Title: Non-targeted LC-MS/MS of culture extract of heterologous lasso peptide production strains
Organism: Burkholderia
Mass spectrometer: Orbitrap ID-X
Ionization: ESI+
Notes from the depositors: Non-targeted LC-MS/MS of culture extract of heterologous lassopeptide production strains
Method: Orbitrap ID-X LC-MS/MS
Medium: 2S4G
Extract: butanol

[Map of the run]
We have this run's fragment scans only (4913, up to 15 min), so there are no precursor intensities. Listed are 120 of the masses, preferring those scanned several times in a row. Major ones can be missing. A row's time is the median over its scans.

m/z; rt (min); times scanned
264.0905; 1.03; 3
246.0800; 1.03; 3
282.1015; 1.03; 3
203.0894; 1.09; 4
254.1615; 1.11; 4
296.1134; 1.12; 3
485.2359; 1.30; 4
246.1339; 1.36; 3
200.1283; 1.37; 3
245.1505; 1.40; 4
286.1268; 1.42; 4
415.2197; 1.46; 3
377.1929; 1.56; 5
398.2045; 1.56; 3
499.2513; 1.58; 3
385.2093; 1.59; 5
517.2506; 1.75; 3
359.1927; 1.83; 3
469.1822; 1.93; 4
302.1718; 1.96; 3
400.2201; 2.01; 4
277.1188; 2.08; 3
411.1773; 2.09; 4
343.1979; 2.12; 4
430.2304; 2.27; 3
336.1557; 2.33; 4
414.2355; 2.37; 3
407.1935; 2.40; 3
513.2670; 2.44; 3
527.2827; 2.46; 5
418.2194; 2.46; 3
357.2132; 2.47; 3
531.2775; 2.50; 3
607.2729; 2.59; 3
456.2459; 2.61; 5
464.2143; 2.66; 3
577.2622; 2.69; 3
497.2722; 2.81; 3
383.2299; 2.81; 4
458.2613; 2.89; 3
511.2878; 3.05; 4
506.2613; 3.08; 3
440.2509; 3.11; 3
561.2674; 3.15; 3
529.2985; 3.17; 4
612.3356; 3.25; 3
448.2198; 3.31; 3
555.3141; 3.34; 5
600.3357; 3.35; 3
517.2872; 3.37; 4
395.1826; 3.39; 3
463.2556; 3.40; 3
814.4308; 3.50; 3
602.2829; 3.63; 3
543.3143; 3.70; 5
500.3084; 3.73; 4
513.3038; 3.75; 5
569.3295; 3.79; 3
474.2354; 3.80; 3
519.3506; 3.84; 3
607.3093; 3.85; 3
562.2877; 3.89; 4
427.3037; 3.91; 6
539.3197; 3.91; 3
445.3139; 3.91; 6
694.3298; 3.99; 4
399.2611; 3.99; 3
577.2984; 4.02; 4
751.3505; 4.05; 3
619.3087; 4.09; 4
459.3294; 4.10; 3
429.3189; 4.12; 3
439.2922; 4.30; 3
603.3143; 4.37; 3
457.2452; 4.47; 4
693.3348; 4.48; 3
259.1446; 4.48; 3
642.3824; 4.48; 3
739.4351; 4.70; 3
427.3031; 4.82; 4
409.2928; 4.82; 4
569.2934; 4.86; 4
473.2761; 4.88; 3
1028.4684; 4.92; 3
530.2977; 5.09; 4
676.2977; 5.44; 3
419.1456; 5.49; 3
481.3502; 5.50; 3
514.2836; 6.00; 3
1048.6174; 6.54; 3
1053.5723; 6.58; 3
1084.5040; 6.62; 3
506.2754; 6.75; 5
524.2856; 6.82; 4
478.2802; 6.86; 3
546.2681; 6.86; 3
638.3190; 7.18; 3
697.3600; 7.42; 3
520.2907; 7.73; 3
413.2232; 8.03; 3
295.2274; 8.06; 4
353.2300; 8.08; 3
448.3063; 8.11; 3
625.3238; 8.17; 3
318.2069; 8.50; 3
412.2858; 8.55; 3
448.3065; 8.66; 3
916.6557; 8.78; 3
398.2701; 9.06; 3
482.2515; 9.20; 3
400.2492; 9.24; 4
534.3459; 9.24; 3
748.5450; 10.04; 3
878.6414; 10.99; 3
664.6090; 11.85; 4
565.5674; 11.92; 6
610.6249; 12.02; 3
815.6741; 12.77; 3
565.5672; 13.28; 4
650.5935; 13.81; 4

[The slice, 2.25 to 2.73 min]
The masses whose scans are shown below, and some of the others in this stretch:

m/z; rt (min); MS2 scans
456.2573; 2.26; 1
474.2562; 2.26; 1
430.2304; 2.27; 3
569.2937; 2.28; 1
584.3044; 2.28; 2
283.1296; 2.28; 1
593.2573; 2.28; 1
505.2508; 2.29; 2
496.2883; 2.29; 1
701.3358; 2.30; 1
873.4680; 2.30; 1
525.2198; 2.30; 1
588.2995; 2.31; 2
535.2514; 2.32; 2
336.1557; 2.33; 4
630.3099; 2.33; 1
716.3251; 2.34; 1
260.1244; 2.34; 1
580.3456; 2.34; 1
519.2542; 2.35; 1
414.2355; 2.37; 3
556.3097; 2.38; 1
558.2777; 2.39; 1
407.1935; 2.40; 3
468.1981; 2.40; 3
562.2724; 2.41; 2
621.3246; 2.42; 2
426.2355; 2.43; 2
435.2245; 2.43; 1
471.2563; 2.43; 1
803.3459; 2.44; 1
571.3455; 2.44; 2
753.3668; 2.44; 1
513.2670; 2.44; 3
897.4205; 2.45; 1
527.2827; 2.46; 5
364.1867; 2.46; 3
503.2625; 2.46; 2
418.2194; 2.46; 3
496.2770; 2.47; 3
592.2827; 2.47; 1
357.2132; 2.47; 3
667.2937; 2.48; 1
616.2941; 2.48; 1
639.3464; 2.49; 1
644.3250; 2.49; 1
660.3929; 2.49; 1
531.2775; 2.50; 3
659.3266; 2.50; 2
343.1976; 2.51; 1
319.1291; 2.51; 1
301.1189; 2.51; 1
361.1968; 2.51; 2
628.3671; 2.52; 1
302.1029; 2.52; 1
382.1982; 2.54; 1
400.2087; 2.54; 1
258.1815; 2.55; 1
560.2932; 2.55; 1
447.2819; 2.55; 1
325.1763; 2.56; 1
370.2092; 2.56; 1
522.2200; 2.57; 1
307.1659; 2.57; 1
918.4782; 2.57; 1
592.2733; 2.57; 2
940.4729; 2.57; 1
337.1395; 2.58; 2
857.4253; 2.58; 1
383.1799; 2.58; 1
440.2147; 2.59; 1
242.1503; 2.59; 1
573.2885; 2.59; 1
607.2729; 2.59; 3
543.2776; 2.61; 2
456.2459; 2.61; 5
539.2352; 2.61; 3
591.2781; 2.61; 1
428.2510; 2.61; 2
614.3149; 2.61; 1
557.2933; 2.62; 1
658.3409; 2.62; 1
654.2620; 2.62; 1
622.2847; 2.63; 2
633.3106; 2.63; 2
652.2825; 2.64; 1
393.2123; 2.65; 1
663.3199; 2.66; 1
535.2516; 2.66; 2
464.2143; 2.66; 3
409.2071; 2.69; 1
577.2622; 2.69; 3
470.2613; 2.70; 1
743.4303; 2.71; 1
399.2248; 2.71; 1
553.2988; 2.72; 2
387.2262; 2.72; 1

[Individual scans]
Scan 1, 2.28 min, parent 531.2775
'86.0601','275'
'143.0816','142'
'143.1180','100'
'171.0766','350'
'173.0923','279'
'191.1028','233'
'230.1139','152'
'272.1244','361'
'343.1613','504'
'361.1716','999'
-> Likely formula C22H38N6O9 ([M+H]+, ion C22H39N6O9+). Class: Carboxylic acids and derivatives.
Peak assignments:
  m/z 361.1716 C14H25N4O7+
  m/z 343.1613 C14H23N4O6+
  m/z 272.1244 C11H18N3O5+
  m/z 230.1139 C9H16N3O4+
  m/z 191.1028 C7H15N2O4+
  m/z 173.0923 C7H13N2O3+
  m/z 171.0766 C7H11N2O3+
  m/z 143.1180 C7H15N2O+
  m/z 143.0816 C6H11N2O2+
  m/z 86.0601 C4H8NO+

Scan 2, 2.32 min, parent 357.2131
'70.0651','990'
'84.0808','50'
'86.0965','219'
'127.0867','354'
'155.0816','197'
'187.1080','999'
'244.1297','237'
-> Likely formula C16H28N4O5 ([M+H]+, ion C16H29N4O5+). Class: Polypeptides.
Structure candidates for C16H28N4O5 [M+H]+, most likely first:
  CCC(C)C(N)C(=O)NCC(=O)N1CCCC1C(=O)NC(C)C(=O)O (in silico) 0.20
  not listed 0.80
Peak assignments:
  m/z 244.1297 C10H18N3O4+
  m/z 187.1080 C8H15N2O3+
  m/z 155.0816 C7H11N2O2+
  m/z 127.0867 C6H11N2O+
  m/z 86.0965 C5H12N+
  m/z 84.0808 C5H10N+
  m/z 70.0651 C4H8N+

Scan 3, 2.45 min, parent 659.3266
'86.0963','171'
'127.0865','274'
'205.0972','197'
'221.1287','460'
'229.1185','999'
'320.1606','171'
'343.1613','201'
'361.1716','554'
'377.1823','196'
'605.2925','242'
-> Small ions: 127.0865 C6H11N2O+, 86.0963 C5H12N+.

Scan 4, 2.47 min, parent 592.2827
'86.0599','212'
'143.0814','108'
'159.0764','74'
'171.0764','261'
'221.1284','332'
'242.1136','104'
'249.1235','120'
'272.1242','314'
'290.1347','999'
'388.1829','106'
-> Candidate ion formulas, none certain: C24H42N5O12+ 0.14. Small ions: 171.0764 C7H11N2O3+, 159.0764 C6H11N2O3+, 143.0814 C6H11N2O2+, 86.0599 C4H8NO+.

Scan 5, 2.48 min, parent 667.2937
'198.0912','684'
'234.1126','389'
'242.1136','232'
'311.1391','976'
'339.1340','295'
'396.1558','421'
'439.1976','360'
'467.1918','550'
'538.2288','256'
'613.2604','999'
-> Losses from the precursor: 3 H2O to 613.2604.

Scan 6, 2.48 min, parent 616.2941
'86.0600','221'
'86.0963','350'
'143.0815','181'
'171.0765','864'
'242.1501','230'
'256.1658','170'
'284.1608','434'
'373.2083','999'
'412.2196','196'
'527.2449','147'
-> Likely formula C25H41N7O11 ([M+H]+, ion C25H42N7O11+).
Peak assignments:
  m/z 527.2449 C22H35N6O9+ (loss of C3H7NO2)
  m/z 412.2196 C18H30N5O6+
  m/z 256.1658 C12H22N3O3+
  m/z 242.1501 C11H20N3O3+
  m/z 171.0765 C7H11N2O3+
  m/z 143.0815 C6H11N2O2+
  m/z 86.0963 C5H12N+
  m/z 86.0600 C4H8NO+

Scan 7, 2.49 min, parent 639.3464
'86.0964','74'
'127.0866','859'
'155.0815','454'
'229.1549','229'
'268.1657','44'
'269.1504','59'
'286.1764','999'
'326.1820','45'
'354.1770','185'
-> Best ion formula, uncertain: C28H47N8O9+.
Peak assignments:
  m/z 268.1657 C13H22N3O3+
  m/z 229.1549 C11H21N2O3+
  m/z 155.0815 C7H11N2O2+
  m/z 127.0866 C6H11N2O+
  m/z 86.0964 C5H12N+

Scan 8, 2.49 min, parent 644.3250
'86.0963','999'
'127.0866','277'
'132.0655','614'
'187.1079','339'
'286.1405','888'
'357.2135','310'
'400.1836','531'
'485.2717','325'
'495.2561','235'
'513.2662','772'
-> Best ion formula, uncertain: C27H46N7O11+. This ion alone may not settle the call.
Peak assignments:
  m/z 513.2662 C22H37N6O8+
  m/z 400.1836 C16H26N5O7+
  m/z 187.1079 C8H15N2O3+
  m/z 132.0655 C5H10NO3+
  m/z 127.0866 C6H11N2O+
  m/z 86.0963 C5H12N+

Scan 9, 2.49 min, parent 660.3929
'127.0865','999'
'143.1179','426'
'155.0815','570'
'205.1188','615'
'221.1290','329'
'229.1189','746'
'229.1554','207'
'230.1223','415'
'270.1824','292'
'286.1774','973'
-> Small ions: 155.0815 C7H11N2O2+, 143.1179 C7H15N2O+, 127.0865 C6H11N2O+.

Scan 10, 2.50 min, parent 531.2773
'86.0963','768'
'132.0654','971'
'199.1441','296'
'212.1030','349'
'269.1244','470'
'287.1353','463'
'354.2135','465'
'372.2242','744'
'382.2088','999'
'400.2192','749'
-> Likely formula C22H38N6O9 ([M+H]+, ion C22H39N6O9+). Class: Carboxylic acids and derivatives. A better scan would help confirm this.
Peak assignments:
  m/z 400.2192 C17H30N5O6+
  m/z 287.1353 C11H19N4O5+
  m/z 269.1244 C11H17N4O4+
  m/z 212.1030 C9H14N3O3+
  m/z 199.1441 C10H19N2O2+
  m/z 132.0654 C5H10NO3+
  m/z 86.0963 C5H12N+

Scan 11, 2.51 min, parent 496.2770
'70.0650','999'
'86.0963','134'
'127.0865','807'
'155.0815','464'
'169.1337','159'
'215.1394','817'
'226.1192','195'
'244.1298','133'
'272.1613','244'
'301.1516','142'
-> Candidate ion formulas, none certain: C23H38N5O7+ 0.16. Small ions: 169.1337 C9H17N2O+, 155.0815 C7H11N2O2+, 127.0865 C6H11N2O+, 86.0963 C5H12N+, 70.0650 C4H8N+.

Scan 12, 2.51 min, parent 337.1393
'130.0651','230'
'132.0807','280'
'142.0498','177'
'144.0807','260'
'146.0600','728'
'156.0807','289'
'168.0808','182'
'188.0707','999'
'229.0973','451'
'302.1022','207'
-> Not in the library, but it fragments like 1-beta-D-Glucopyranosyl-L-tryptophan (NC(Cc1cn(C2OC(CO)C(O)C(O)C2O)c2ccccc12)C(=O)O) offset by -30.0106 = -CH2O. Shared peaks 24, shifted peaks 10. That gives C16H20N2O6 ([M+H]+). The link is tentative.
Peak assignments:
  m/z 302.1022 C16H16NO5+ (loss of H2O + NH3)
  m/z 229.0973 C13H13N2O2+
  m/z 188.0707 C11H10NO2+
  m/z 168.0808 C12H10N+
  m/z 156.0807 C11H10N+
  m/z 146.0600 C9H8NO+
  m/z 144.0807 C10H10N+
  m/z 142.0498 C6H8NO3+
  m/z 132.0807 C9H10N+
  m/z 130.0651 C9H8N+

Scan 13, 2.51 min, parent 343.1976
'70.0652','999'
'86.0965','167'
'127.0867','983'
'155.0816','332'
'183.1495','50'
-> Likely formula C15H26N4O5 ([M+H]+, ion C15H27N4O5+). Class: Polypeptides.
Peak assignments:
  m/z 183.1495 C10H19N2O+
  m/z 155.0816 C7H11N2O2+
  m/z 127.0867 C6H11N2O+
  m/z 86.0965 C5H12N+
  m/z 70.0652 C4H8N+

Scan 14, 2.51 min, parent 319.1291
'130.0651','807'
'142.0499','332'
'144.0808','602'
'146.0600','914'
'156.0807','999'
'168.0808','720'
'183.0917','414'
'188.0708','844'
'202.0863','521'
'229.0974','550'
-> Comes out with scan 12, and the two masses fit one molecule, C16H20N2O6, as [M+H]+ there and [M+H-H2O]+ here. That would make the ion C16H19N2O5+.
Peak assignments:
  m/z 229.0974 C13H13N2O2+ (loss of C3H6O3)
  m/z 202.0863 C12H12NO2+
  m/z 188.0708 C11H10NO2+
  m/z 183.0917 C12H11N2+
  m/z 168.0808 C12H10N+
  m/z 156.0807 C11H10N+
  m/z 146.0600 C9H8NO+
  m/z 144.0808 C10H10N+
  m/z 142.0499 C6H8NO3+
  m/z 130.0651 C9H8N+

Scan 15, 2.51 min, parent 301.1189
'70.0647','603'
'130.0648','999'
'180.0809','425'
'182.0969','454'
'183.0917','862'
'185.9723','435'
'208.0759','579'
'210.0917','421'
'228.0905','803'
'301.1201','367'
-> Elutes with scan 12, and the two masses fit one molecule, C16H20N2O6, as [M+H]+ there and [M+H-2H2O]+ here. So this ion is probably C16H17N2O4+.
Peak assignments:
  m/z 301.1201 C16H17N2O4+ precursor
  m/z 210.0917 C14H12NO+ (loss of C2H5NO3)
  m/z 208.0759 C14H10NO+ (loss of C2H7NO3)
  m/z 183.0917 C12H11N2+
  m/z 182.0969 C13H12N+
  m/z 180.0809 C13H10N+
  m/z 130.0648 C9H8N+
  m/z 70.0647 C4H8N+

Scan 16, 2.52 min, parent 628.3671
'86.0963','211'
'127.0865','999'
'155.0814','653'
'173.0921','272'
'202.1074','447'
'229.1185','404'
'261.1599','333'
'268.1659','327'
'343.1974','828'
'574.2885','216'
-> Small ions: 173.0921 C7H13N2O3+, 155.0814 C7H11N2O2+, 127.0865 C6H11N2O+, 86.0963 C5H12N+.

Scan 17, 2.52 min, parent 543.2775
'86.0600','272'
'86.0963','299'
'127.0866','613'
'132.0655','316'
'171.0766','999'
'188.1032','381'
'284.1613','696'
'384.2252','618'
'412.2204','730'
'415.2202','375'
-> Likely formula C23H38N6O9 ([M+H]+, ion C23H39N6O9+).
Peak assignments:
  m/z 384.2252 C17H30N5O5+
  m/z 284.1613 C13H22N3O4+
  m/z 188.1032 C7H14N3O3+
  m/z 171.0766 C7H11N2O3+
  m/z 132.0655 C5H10NO3+
  m/z 127.0866 C6H11N2O+
  m/z 86.0963 C5H12N+
  m/z 86.0600 C4H8NO+

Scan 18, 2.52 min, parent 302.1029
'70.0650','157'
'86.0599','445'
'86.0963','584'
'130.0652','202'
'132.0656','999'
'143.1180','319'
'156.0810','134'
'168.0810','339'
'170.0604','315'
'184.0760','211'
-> Ion formula C16H16NO5+; adduct and structure open. This ion alone may not settle the call.
Peak assignments:
  m/z 184.0760 C12H10NO+
  m/z 170.0604 C11H8NO+
  m/z 168.0810 C12H10N+
  m/z 156.0810 C11H10N+
  m/z 132.0656 C5H10NO3+
  m/z 130.0652 C9H8N+
  m/z 86.0599 C4H8NO+
  m/z 70.0650 C4H8N+

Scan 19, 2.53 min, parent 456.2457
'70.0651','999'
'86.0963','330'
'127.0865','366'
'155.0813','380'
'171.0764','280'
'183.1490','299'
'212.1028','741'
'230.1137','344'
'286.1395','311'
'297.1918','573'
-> Likely formula C20H33N5O7 ([M+H]+, ion C20H34N5O7+). Class: Polypeptides.
Peak assignments:
  m/z 286.1395 C12H20N3O5+
  m/z 230.1137 C9H16N3O4+
  m/z 212.1028 C9H14N3O3+
  m/z 183.1490 C10H19N2O+
  m/z 171.0764 C7H11N2O3+
  m/z 155.0813 C7H11N2O2+
  m/z 127.0865 C6H11N2O+
  m/z 86.0963 C5H12N+
  m/z 70.0651 C4H8N+

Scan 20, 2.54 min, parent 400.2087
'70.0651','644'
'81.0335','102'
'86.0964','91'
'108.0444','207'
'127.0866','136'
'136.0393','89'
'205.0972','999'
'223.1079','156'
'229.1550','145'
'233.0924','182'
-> Candidate ion formulas, none certain: C18H30N3O7+ 0.57. Top candidate: [M+H]+ of C18H29N3O7. Under C18H30N3O7+: assigned product ions: 229.1550 C11H21N2O3+, 223.1079 C11H15N2O3+, 205.0972 C11H13N2O2+, 136.0393 C7H6NO2+, 127.0866 C6H11N2O+, 108.0444 C6H6NO+, 86.0964 C5H12N+, 81.0335 C5H5O+, 70.0651 C4H8N+.

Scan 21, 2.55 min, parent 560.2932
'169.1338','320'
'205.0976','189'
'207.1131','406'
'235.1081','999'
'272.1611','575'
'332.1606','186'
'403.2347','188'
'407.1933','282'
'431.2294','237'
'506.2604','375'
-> Likely formula C24H41N5O10 ([M+H]+, ion C24H42N5O10+). Class: Polypeptides. A better scan would help confirm this.
Peak assignments:
  m/z 506.2604 C24H36N5O7+ (loss of 3 H2O)
  m/z 407.1933 C21H29NO7+•
  m/z 403.2347 C21H31N4O4+
  m/z 332.1606 C19H24O5+•
  m/z 272.1611 C12H22N3O4+
  m/z 235.1081 C12H15N2O3+
  m/z 207.1131 C11H15N2O2+
  m/z 205.0976 C11H13N2O2+
  m/z 169.1338 C9H17N2O+

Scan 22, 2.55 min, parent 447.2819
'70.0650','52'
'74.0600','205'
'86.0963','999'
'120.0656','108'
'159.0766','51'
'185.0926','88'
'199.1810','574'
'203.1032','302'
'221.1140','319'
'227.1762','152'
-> Likely formula C20H38N4O7 ([M+H]+, ion C20H39N4O7+).
Peak assignments:
  m/z 227.1762 C12H23N2O2+
  m/z 221.1140 C8H17N2O5+
  m/z 203.1032 C8H15N2O4+
  m/z 199.1810 C11H23N2O+
  m/z 185.0926 C8H13N2O3+
  m/z 159.0766 C6H11N2O3+
  m/z 120.0656 C4H10NO3+
  m/z 86.0963 C5H12N+
  m/z 74.0600 C3H8NO+
  m/z 70.0650 C4H8N+

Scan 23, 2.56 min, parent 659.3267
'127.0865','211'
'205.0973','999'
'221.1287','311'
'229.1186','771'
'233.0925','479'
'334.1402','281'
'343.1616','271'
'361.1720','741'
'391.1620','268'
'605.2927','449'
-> Losses from the precursor: 3 H2O to 605.2927. Small ions: 127.0865 C6H11N2O+.

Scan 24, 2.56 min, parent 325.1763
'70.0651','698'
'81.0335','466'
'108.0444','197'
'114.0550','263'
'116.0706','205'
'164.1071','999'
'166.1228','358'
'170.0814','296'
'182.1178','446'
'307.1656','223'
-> Ion formula C16H25N2O5+; adduct and structure open.
Peak assignments:
  m/z 307.1656 C16H23N2O4+ (loss of H2O)
  m/z 182.1178 C10H16NO2+
  m/z 170.0814 C8H12NO3+
  m/z 166.1228 C10H16NO+
  m/z 164.1071 C10H14NO+
  m/z 116.0706 C5H10NO2+
  m/z 114.0550 C5H8NO2+
  m/z 108.0444 C6H6NO+
  m/z 81.0335 C5H5O+
  m/z 70.0651 C4H8N+

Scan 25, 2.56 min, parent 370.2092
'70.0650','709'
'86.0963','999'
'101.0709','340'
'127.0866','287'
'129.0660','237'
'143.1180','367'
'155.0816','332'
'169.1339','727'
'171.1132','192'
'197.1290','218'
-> Best ion formula, uncertain: C16H28N5O5+. This ion alone may not settle the call.
Peak assignments:
  m/z 197.1290 C10H17N2O2+
  m/z 171.1132 C8H15N2O2+
  m/z 169.1339 C9H17N2O+
  m/z 155.0816 C7H11N2O2+
  m/z 143.1180 C7H15N2O+
  m/z 129.0660 C5H9N2O2+
  m/z 127.0866 C6H11N2O+
  m/z 101.0709 C4H9N2O+
  m/z 86.0963 C5H12N+
  m/z 70.0650 C4H8N+

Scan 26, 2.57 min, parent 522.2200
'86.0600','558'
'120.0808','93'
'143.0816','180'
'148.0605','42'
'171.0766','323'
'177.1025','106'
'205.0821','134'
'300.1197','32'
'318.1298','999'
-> Likely formula C23H31N5O9 ([M+H]+, ion C23H32N5O9+). Class: Carboxylic acids and derivatives.
Structure candidates for C23H31N5O9 [M+H]+, most likely first:
  NCC(=O)NC(Cc1ccccc1)C(=O)N1CC(O)CC1C(=O)NCC(=O)NC(CCC(=O)O)C(=O)O (in silico) 0.20
  not listed 0.80
Peak assignments:
  m/z 318.1298 C12H20N3O7+
  m/z 205.0821 C7H13N2O5+
  m/z 177.1025 C10H13N2O+
  m/z 171.0766 C7H11N2O3+
  m/z 148.0605 C5H10NO4+
  m/z 143.0816 C6H11N2O2+
  m/z 120.0808 C8H10N+
  m/z 86.0600 C4H8NO+

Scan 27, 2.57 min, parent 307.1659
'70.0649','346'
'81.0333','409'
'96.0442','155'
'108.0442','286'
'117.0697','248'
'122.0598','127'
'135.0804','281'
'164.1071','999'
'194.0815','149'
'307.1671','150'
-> Ion formula C16H23N2O4+; adduct and structure open. This ion alone may not settle the call.
Peak assignments:
  m/z 307.1671 C16H23N2O4+ precursor
  m/z 194.0815 C10H12NO3+
  m/z 164.1071 C10H14NO+
  m/z 135.0804 C9H11O+
  m/z 122.0598 C7H8NO+
  m/z 117.0697 C9H9+
  m/z 108.0442 C6H6NO+
  m/z 96.0442 C5H6NO+
  m/z 81.0333 C5H5O+
  m/z 70.0649 C4H8N+

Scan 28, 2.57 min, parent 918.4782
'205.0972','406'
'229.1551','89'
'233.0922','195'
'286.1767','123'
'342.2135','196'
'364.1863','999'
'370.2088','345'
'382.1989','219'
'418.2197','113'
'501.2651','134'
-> No confident match or formula.

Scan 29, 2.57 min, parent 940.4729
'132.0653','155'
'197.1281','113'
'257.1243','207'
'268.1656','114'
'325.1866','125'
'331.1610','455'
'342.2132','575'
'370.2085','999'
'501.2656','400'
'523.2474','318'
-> Small ions: 132.0653 C5H10NO3+.

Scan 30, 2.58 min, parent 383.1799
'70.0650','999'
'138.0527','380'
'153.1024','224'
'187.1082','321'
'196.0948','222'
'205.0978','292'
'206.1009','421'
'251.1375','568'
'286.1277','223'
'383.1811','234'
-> Losses from the precursor: C5H8O4 to 251.1375. Small ions: 153.1024 C8H13N2O+, 70.0650 C4H8N+.

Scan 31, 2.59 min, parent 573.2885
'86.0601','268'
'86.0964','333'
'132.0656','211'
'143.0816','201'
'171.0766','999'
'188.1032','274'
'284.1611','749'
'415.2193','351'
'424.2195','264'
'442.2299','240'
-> Likely formula C24H40N6O10 ([M+H]+, ion C24H41N6O10+). Class: Carboxylic acids and derivatives.
Peak assignments:
  m/z 442.2299 C19H32N5O7+
  m/z 415.2193 C18H31N4O7+
  m/z 284.1611 C13H22N3O4+
  m/z 188.1032 C7H14N3O3+
  m/z 171.0766 C7H11N2O3+
  m/z 143.0816 C6H11N2O2+
  m/z 132.0656 C5H10NO3+
  m/z 86.0964 C5H12N+
  m/z 86.0601 C4H8NO+

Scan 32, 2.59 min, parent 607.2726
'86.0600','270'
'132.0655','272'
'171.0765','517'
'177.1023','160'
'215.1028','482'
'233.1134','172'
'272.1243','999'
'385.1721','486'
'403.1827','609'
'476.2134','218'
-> Likely formula C27H38N6O10 ([M+H]+, ion C27H39N6O10+). Class: Carboxylic acids and derivatives.
Structure candidates for C27H38N6O10 [M+H]+, most likely first:
  CC(O)C(NC(=O)CNC(=O)C1CC(O)CN1C(=O)C(Cc1ccccc1)NC(=O)CN)C(=O)N1CC(O)CC1C(=O)O (in silico) 0.18
  not listed 0.82
Peak assignments:
  m/z 476.2134 C22H30N5O7+
  m/z 403.1827 C16H27N4O8+
  m/z 385.1721 C16H25N4O7+
  m/z 272.1243 C11H18N3O5+
  m/z 233.1134 C9H17N2O5+
  m/z 215.1028 C9H15N2O4+
  m/z 177.1023 C10H13N2O+
  m/z 171.0765 C7H11N2O3+
  m/z 132.0655 C5H10NO3+
  m/z 86.0600 C4H8NO+

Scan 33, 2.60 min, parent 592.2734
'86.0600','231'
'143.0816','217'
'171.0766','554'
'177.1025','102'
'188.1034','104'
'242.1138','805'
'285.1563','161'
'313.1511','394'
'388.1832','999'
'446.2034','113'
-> Likely formula C26H37N7O9 ([M+H]+, ion C26H38N7O9+).
Structure candidates for C26H37N7O9 [M+H]+, most likely first:
  CC(NC(=O)CNC(=O)C1CC(O)CN1C(=O)C(Cc1ccccc1)NC(=O)CN)C(=O)NC(C)C(=O)NCC(=O)O (in silico) 0.15
  not listed 0.85
Peak assignments:
  m/z 446.2034 C21H28N5O6+
  m/z 388.1832 C15H26N5O7+
  m/z 313.1511 C13H21N4O5+
  m/z 285.1563 C12H21N4O4+
  m/z 242.1138 C10H16N3O4+
  m/z 188.1034 C7H14N3O3+
  m/z 177.1025 C10H13N2O+
  m/z 171.0766 C7H11N2O3+
  m/z 143.0816 C6H11N2O2+
  m/z 86.0600 C4H8NO+

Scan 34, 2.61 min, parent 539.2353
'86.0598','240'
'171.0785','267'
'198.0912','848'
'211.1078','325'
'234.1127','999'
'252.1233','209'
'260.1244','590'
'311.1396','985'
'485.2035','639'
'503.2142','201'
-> Candidate ion formulas, none certain: C24H35N4O10+ 0.18. Losses from the precursor: 2 H2O to 503.2142, 3 H2O to 485.2035. Small ions: 86.0598 C4H8NO+.

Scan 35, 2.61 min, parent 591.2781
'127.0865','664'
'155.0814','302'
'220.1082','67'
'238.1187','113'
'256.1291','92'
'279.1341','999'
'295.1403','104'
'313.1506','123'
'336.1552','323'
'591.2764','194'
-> Likely formula C27H38N6O9 ([M+H]+, ion C27H39N6O9+). Class: Polypeptides.
Peak assignments:
  m/z 591.2764 C27H39N6O9+ precursor
  m/z 336.1552 C16H22N3O5+
  m/z 295.1403 C13H19N4O4+
  m/z 279.1341 C14H19N2O4+
  m/z 256.1291 C11H18N3O4+
  m/z 238.1187 C11H16N3O3+
  m/z 220.1082 C11H14N3O2+
  m/z 155.0814 C7H11N2O2+
  m/z 127.0865 C6H11N2O+

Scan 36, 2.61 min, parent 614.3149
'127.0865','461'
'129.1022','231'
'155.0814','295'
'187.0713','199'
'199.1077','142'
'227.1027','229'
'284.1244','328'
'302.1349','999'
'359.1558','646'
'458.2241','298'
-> Likely formula C26H43N7O10 ([M+H]+, ion C26H44N7O10+). Class: Polypeptides.
Peak assignments:
  m/z 458.2241 C19H32N5O8+
  m/z 359.1558 C14H23N4O7+
  m/z 227.1027 C10H15N2O4+
  m/z 199.1077 C9H15N2O3+
  m/z 187.0713 C7H11N2O4+
  m/z 155.0814 C7H11N2O2+
  m/z 129.1022 C6H13N2O+
  m/z 127.0865 C6H11N2O+

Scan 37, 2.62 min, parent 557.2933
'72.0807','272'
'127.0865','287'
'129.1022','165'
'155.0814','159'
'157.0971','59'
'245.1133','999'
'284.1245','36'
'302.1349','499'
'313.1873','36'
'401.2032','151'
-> Likely formula C24H40N6O9 ([M+H]+, ion C24H41N6O9+). Class: Polypeptides.
Structure candidates for C24H40N6O9 [M+H]+, most likely first:
  CC(C)C(NC(=O)CN)C(=O)NC(C(=O)NCC(=O)N1CCCC1C(=O)NC(CCC(=O)O)C(=O)O)C(C)C (in silico) 0.13
  CC(C)C(N)C(=O)NCC(=O)NC(C(=O)NCC(=O)N1CCCC1C(=O)NC(CCC(=O)O)C(=O)O)C(C)C (in silico) 0.04
  not listed 0.83
Peak assignments:
  m/z 401.2032 C17H29N4O7+
  m/z 302.1349 C12H20N3O6+
  m/z 245.1133 C10H17N2O5+
  m/z 157.0971 C7H13N2O2+
  m/z 155.0814 C7H11N2O2+
  m/z 129.1022 C6H13N2O+
  m/z 127.0865 C6H11N2O+
  m/z 72.0807 C4H10N+

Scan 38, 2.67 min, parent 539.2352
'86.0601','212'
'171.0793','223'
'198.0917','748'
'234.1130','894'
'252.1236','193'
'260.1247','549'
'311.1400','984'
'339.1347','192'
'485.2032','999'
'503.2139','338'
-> Candidate ion formulas, none certain: C24H35N4O10+ 0.19. Losses from the precursor: 2 H2O to 503.2139, 3 H2O to 485.2032. Small ions: 86.0601 C4H8NO+.

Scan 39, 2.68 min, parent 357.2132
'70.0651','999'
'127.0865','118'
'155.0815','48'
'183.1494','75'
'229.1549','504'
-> Tentatively CCC(C)C(NC(=O)C1CCCN1C(=O)CNC(=O)C(C)N)C(=O)O or a related isomer (C16H28N4O5, [M+H]+). Class: Polypeptides.
Structure candidates for C16H28N4O5 [M+H]+, most likely first:
  CCC(C)C(NC(=O)C1CCCN1C(=O)CNC(=O)C(C)N)C(=O)O 0.12
  CC(C)CC(NC(=O)C1CCCN1C(=O)CNC(=O)C(C)N)C(=O)O (in silico) 0.03
  not listed 0.85
Peak assignments:
  m/z 229.1549 C11H21N2O3+
  m/z 183.1494 C10H19N2O+
  m/z 155.0815 C7H11N2O2+
  m/z 127.0865 C6H11N2O+
  m/z 70.0651 C4H8N+

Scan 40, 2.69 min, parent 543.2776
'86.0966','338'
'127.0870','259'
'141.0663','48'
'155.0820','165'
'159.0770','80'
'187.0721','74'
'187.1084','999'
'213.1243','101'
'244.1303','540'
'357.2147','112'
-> Likely formula C23H38N6O9 ([M+H]+, ion C23H39N6O9+). A better scan would help confirm this.
Peak assignments:
  m/z 213.1243 C10H17N2O3+
  m/z 187.1084 C8H15N2O3+
  m/z 159.0770 C6H11N2O3+
  m/z 155.0820 C7H11N2O2+
  m/z 141.0663 C6H9N2O2+
  m/z 127.0870 C6H11N2O+
  m/z 86.0966 C5H12N+

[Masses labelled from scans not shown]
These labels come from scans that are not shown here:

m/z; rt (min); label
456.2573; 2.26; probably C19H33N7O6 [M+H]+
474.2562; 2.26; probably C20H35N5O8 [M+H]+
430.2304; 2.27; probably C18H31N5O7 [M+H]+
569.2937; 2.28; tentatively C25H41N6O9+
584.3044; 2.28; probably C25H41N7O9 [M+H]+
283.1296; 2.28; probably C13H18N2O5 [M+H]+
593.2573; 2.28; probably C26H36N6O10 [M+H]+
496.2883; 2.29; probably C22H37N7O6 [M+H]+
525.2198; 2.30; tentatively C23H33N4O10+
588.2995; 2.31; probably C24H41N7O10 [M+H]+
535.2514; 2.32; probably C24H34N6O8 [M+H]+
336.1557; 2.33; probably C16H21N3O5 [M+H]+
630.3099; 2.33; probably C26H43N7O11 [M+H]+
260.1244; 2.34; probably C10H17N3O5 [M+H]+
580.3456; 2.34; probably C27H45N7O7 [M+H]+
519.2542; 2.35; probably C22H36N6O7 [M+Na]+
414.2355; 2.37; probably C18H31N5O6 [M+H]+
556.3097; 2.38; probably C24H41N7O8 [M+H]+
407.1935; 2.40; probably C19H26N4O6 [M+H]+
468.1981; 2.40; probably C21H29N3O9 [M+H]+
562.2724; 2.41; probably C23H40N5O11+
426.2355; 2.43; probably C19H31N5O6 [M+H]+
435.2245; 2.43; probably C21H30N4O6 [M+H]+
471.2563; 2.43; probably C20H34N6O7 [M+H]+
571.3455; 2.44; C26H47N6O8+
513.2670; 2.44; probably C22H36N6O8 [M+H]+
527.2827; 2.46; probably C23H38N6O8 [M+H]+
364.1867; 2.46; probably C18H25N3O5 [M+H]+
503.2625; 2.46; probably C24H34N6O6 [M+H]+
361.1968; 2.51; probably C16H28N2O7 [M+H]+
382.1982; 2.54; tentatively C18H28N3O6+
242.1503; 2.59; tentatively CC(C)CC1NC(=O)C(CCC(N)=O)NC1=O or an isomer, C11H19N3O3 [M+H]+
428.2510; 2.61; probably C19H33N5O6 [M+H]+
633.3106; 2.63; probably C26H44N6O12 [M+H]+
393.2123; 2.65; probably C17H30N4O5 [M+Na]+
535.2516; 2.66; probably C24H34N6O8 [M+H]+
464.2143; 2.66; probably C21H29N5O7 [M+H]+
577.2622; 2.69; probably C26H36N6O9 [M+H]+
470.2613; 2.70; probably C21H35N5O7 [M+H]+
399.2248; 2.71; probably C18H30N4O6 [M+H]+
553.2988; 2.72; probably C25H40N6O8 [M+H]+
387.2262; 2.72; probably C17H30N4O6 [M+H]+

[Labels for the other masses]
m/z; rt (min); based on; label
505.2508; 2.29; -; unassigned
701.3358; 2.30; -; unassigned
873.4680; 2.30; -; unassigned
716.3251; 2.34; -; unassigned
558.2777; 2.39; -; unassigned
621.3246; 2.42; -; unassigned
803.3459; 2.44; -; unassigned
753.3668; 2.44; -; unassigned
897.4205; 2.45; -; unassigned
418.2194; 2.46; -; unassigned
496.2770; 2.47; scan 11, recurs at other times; unassigned (perhaps background, or a peak's tail)
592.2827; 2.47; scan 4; unassigned
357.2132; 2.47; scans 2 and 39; tentatively CCC(C)C(NC(=O)C1CCCN1C(=O)CNC(=O)C(C)N)C(=O)O or an isomer, C16H28N4O5 [M+H]+
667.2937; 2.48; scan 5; unassigned
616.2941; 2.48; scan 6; probably C25H41N7O11 [M+H]+
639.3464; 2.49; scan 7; tentatively C28H47N8O9+
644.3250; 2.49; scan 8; tentatively C27H46N7O11+
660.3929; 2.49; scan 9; unassigned
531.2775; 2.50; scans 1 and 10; probably C22H38N6O9 [M+H]+
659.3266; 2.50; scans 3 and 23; unassigned
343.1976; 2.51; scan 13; probably C15H26N4O5 [M+H]+
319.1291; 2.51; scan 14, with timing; probably [M+H-H2O]+ of the molecule that gives 337.1395 (C16H20N2O6)
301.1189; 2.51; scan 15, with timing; probably [M+H-2H2O]+ of the molecule that gives 337.1395 (C16H20N2O6)
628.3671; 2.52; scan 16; unassigned
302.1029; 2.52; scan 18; probably C16H16NO5+
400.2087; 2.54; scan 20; unassigned
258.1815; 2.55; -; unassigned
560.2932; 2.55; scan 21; probably C24H41N5O10 [M+H]+
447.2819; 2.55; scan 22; probably C20H38N4O7 [M+H]+
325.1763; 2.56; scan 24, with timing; probably [M+H-2H2O]+ of the molecule that gives 361.1968 (C16H28N2O7)
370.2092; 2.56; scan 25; tentatively C16H28N5O5+
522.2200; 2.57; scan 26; probably C23H31N5O9 [M+H]+
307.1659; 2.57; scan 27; probably C16H23N2O4+
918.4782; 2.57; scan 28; unassigned
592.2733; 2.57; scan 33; probably C26H37N7O9 [M+H]+
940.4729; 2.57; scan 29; unassigned
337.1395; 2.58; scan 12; probably C16H20N2O6 [M+H]+
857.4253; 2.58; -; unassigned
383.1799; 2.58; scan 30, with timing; probably [M+Na]+ of the molecule that gives 361.1968 (C16H28N2O7)
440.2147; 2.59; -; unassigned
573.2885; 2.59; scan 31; probably C24H40N6O10 [M+H]+
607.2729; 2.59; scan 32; probably C27H38N6O10 [M+H]+
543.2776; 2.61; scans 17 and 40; probably C23H38N6O9 [M+H]+
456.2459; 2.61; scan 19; probably C20H33N5O7 [M+H]+
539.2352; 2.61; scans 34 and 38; unassigned
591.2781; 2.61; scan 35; probably C27H38N6O9 [M+H]+
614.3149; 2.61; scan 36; probably C26H43N7O10 [M+H]+
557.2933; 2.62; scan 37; probably C24H40N6O9 [M+H]+
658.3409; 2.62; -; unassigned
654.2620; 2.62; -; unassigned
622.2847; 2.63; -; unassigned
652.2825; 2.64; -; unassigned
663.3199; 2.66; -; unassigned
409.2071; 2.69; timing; probably [M+Na]+ of the molecule that gives 387.2262 (C17H30N4O6)
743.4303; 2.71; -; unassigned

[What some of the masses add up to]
- At 2.51 min, 3 masses probably come from one molecule, C16H28N2O7: 361.1968 [M+H]+, 383.1799 [M+Na]+ and 325.1763 [M+H-2H2O]+.
- At 2.58 min, 3 masses probably come from one molecule, C16H20N2O6: 337.1395 [M+H]+, 319.1291 [M+H-H2O]+ and 301.1189 [M+H-2H2O]+.
- At 2.72 min, 2 masses probably come from one molecule, C17H30N4O6: 387.2262 [M+H]+ and 409.2071 [M+Na]+.